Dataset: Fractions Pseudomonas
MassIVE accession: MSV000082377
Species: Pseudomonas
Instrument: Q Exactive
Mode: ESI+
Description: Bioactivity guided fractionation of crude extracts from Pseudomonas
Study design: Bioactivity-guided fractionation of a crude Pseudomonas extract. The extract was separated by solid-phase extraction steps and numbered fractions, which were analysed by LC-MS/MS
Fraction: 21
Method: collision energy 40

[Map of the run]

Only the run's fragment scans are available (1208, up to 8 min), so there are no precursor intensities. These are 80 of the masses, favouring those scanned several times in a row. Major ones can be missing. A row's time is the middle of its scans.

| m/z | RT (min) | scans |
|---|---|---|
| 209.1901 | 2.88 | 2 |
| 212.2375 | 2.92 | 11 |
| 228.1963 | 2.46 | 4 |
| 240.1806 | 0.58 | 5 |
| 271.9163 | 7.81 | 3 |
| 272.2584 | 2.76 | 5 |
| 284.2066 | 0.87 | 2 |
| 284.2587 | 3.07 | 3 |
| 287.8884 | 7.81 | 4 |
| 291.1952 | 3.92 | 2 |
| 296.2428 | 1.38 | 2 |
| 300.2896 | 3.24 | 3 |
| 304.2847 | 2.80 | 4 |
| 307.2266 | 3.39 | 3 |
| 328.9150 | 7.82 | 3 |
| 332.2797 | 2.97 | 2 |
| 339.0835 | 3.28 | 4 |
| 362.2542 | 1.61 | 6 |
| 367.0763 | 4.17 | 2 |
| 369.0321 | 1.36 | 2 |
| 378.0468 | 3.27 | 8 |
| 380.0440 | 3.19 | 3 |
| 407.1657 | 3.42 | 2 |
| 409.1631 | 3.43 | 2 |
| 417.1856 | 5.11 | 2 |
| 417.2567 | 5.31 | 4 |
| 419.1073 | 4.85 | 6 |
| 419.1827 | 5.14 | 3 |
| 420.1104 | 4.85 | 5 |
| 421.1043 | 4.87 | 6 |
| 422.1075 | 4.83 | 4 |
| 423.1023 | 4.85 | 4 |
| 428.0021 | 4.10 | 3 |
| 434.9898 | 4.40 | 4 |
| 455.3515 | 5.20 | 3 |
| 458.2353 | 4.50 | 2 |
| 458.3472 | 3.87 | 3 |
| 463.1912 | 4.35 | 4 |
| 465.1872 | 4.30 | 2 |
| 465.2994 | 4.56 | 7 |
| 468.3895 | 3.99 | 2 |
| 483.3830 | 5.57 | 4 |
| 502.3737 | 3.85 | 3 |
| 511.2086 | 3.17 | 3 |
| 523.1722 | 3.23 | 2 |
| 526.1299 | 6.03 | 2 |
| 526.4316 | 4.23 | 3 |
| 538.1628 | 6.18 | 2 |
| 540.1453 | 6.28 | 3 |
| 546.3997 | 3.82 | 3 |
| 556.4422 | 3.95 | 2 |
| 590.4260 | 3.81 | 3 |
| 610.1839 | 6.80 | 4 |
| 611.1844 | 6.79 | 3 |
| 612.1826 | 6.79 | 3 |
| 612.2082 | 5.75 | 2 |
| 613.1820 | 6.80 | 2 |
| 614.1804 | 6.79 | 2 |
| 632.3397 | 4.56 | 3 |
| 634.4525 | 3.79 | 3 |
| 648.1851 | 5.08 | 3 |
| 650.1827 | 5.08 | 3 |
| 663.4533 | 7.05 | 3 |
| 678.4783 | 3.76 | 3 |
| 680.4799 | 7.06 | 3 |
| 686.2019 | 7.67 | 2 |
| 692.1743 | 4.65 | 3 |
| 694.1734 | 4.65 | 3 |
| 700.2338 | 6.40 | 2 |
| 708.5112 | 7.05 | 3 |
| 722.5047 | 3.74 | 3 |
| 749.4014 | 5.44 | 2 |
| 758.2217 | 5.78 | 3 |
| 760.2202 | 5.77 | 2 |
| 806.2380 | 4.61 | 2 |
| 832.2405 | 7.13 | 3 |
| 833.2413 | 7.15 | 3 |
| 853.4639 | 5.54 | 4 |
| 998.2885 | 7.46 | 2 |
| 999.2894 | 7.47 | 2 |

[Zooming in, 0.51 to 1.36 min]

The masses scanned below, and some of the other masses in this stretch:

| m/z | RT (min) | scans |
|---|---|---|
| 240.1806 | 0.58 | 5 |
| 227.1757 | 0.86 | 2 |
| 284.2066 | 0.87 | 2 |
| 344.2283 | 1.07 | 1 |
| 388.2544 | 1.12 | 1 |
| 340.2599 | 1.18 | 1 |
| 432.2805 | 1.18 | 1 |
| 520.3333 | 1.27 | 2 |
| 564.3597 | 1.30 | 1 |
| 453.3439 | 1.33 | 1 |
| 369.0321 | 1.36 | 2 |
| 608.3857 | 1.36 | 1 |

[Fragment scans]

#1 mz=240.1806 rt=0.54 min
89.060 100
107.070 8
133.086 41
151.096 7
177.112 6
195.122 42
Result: Assigned product ions: 195.122 C8H19O5+, 151.096 C6H15O4+, 107.070 C4H11O3+, 89.060 C4H9O2+. Likely 3,6,9,12-Tetraoxatetradecan-1-ol, CCOCCOCCOCCOCCO (C10H22O5, [M+NH4]+). Confidence 0.76.
Structure candidates for C10H22O5 [M+NH4]+, most likely first: 3,6,9,12-Tetraoxatetradecan-1-ol, CCOCCOCCOCCOCCO: 76%; something else: 24%

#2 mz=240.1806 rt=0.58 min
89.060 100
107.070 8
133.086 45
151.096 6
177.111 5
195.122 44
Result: Assigned product ions: 195.122 C8H19O5+, 107.070 C4H11O3+, 89.060 C4H9O2+. Likely 3,6,9,12-Tetraoxatetradecan-1-ol, CCOCCOCCOCCOCCO (C10H22O5, [M+NH4]+). Confidence 0.76. Class: Organooxygen compounds.
Structure candidates for C10H22O5 [M+NH4]+, most likely first: 3,6,9,12-Tetraoxatetradecan-1-ol, CCOCCOCCOCCOCCO: 76%; something else: 24%

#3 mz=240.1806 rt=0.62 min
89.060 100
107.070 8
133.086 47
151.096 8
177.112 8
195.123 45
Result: Assigned product ions: 195.123 C8H19O5+, 151.096 C6H15O4+, 89.060 C4H9O2+. Likely 3,6,9,12-Tetraoxatetradecan-1-ol, CCOCCOCCOCCOCCO (C10H22O5, [M+NH4]+). Confidence 0.76. Class: Organooxygen compounds.
Structure candidates for C10H22O5 [M+NH4]+, most likely first: 3,6,9,12-Tetraoxatetradecan-1-ol, CCOCCOCCOCCOCCO: 76%; something else: 24%

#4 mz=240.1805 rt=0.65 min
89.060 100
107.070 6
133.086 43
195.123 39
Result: Fragment formulas: 195.123 C8H19O5+, 107.070 C4H11O3+, 89.060 C4H9O2+. Best ion formula, uncertain: C10H26NO5+. Confidence 0.87.

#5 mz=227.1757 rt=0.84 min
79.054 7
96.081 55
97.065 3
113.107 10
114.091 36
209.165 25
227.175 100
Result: Fragments: 209.165 C12H21N2O+, 114.091 C6H12NO+, 113.107 C6H13N2+, 97.065 C6H9O+, 96.081 C6H10N+, 79.054 C6H7+. The ion is C12H23N2O2+. Confidence 0.99.

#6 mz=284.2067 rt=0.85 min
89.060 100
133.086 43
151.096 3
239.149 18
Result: Fragment formulas: 133.086 C6H13O3+, 89.060 C4H9O2+. [M+NH4]+ of C12H26O6; best candidate, uncertain: 3,6,9,12,15-Pentaoxaheptadecan-1-ol, CCOCCOCCOCCOCCOCCO. Confidence 0.53. Class: Organooxygen compounds.
Structure candidates for C12H26O6 [M+NH4]+, most likely first: 3,6,9,12,15-Pentaoxaheptadecan-1-ol, CCOCCOCCOCCOCCOCCO: 53%; something else: 47%

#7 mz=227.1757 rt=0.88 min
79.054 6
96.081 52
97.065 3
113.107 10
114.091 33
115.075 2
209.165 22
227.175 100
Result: Assigned product ions: 209.165 C12H21N2O+, 114.091 C6H12NO+, 113.107 C6H13N2+, 97.065 C6H9O+, 96.081 C6H10N+, 79.054 C6H7+. The ion is C12H23N2O2+. Confidence 0.99.

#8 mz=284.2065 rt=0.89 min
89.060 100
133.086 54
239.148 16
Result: Assigned ions: 239.148 C10H23O6+, 133.086 C6H13O3+, 89.060 C4H9O2+. [M+NH4]+ of C12H26O6; best candidate, uncertain: 3,6,9,12,15-Pentaoxaheptadecan-1-ol, CCOCCOCCOCCOCCOCCO. Confidence 0.54. Class: Organooxygen compounds.
Structure candidates for C12H26O6 [M+NH4]+, most likely first: 3,6,9,12,15-Pentaoxaheptadecan-1-ol, CCOCCOCCOCCOCCOCCO: 54%; something else: 46%

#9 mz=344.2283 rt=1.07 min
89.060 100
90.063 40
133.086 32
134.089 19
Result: Assigned ions: 133.086 C6H13O3+, 89.060 C4H9O2+. C14H30O8, seen as [M+NH4]+; assigned to heptaethylene glycol, OCCOCCOCCOCCOCCOCCOCCO. Confidence 0.91. Class: Organooxygen compounds.
Structure candidates for C14H30O8 [M+NH4]+, most likely first: heptaethylene glycol, OCCOCCOCCOCCOCCOCCOCCO: 91%; something else: 9%

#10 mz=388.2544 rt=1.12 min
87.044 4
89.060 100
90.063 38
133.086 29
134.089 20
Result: Peaks explained: 133.086 C6H13O3+, 89.060 C4H9O2+. Likely Octaethylene glycol, OCCOCCOCCOCCOCCOCCOCCOCCO (C16H34O9, [M+NH4]+). Confidence 0.78. Class: Organooxygen compounds.
Structure candidates for C16H34O9 [M+NH4]+, most likely first: Octaethylene glycol, OCCOCCOCCOCCOCCOCCOCCOCCO: 78%; something else: 22%

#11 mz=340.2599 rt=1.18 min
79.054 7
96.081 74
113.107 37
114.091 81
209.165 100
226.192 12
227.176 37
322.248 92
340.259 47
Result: Fragments: 322.248 C18H32N3O2+, 209.165 C12H21N2O+, 114.091 C6H12NO+, 96.081 C6H10N+. Tentatively O=C1CCCCCNC(=O)CCCCCNC(=O)CCCCCN1 or a related isomer (C18H33N3O3, [M+H]+). Confidence 0.52. Class: Lactams.
Structure candidates for C18H33N3O3 [M+H]+, most likely first: O=C1CCCCCNC(=O)CCCCCNC(=O)CCCCCN1: 44%; something else: 56%

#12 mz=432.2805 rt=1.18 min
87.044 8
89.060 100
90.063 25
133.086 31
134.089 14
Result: Peaks explained: 133.086 C6H13O3+, 89.060 C4H9O2+, 87.044 C4H7O2+. Likely Nonaethylene glycol, OCCOCCOCCOCCOCCOCCOCCOCCOCCO (C18H38O10, [M+NH4]+). Confidence 0.86. Class: Organooxygen compounds.
Structure candidates for C18H38O10 [M+NH4]+, most likely first: Nonaethylene glycol, OCCOCCOCCOCCOCCOCCOCCOCCOCCO: 86%; something else: 14%

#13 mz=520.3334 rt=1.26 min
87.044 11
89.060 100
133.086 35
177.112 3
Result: Fragments: 133.086 C6H13O3+, 89.060 C4H9O2+. [M+NH4]+ of undecaethylene glycol (C22H46O12); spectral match. OCCOCCOCCOCCOCCOCCOCCOCCOCCOCCOCCO Isomers are not excluded.

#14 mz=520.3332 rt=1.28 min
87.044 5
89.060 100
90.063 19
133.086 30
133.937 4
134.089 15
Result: Assigned product ions: 133.086 C6H13O3+, 89.060 C4H9O2+, 87.044 C4H7O2+. [M+NH4]+ of C22H46O12. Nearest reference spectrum undecaethylene glycol, OCCOCCOCCOCCOCCOCCOCCOCCOCCOCCOCCO; the fit is partial, so an isomer is as likely.

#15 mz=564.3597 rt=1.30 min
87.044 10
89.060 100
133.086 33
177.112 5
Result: Fragments: 177.112 C8H17O4+, 133.086 C6H13O3+, 89.060 C4H9O2+, 87.044 C4H7O2+. dodecaethylene glycol, OCCOCCOCCOCCOCCOCCOCCOCCOCCOCCOCCOCCO or a close isomer (C24H50O13, [M+NH4]+). Confidence 0.95.
Structure candidates for C24H50O13 [M+NH4]+, most likely first: dodecaethylene glycol, OCCOCCOCCOCCOCCOCCOCCOCCOCCOCCOCCOCCO: 48%; something else: 52%

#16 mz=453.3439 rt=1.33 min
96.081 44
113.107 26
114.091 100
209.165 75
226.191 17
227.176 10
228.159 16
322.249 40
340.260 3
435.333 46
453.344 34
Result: Peaks explained: 435.333 C24H43N4O3+, 209.165 C12H21N2O+, 114.091 C6H12NO+, 96.081 C6H10N+. The ion is C24H45N4O4+. Confidence 0.99. Class: Lactams.

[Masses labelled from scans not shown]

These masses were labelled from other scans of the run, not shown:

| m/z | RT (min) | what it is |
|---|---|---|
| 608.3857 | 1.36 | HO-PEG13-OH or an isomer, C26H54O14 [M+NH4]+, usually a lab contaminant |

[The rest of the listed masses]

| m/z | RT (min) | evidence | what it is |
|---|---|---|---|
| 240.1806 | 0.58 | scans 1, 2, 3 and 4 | likely 3,6,9,12-Tetraoxatetradecan-1-ol, C10H22O5 [M+NH4]+, usually a lab contaminant |
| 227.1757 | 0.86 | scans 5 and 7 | C12H23N2O2+ |
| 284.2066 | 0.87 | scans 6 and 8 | tentatively 3,6,9,12,15-Pentaoxaheptadecan-1-ol, C12H26O6 [M+NH4]+, usually a lab contaminant |
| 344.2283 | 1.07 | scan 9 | heptaethylene glycol, C14H30O8 [M+NH4]+, usually a lab contaminant |
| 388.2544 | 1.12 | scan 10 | likely Octaethylene glycol, C16H34O9 [M+NH4]+, usually a lab contaminant |
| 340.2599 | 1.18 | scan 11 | tentatively O=C1CCCCCNC(=O)CCCCCNC(=O)CCCCCN1 or an isomer, C18H33N3O3 [M+H]+, usually a lab contaminant |
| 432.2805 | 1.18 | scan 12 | likely Nonaethylene glycol, C18H38O10 [M+NH4]+, usually a lab contaminant |
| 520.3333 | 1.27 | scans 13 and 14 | putatively undecaethylene glycol, C22H46O12 [M+NH4]+, usually a lab contaminant |
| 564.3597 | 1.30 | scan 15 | dodecaethylene glycol or an isomer, C24H50O13 [M+NH4]+, usually a lab contaminant |
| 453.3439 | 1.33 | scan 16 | C24H45N4O4+ |
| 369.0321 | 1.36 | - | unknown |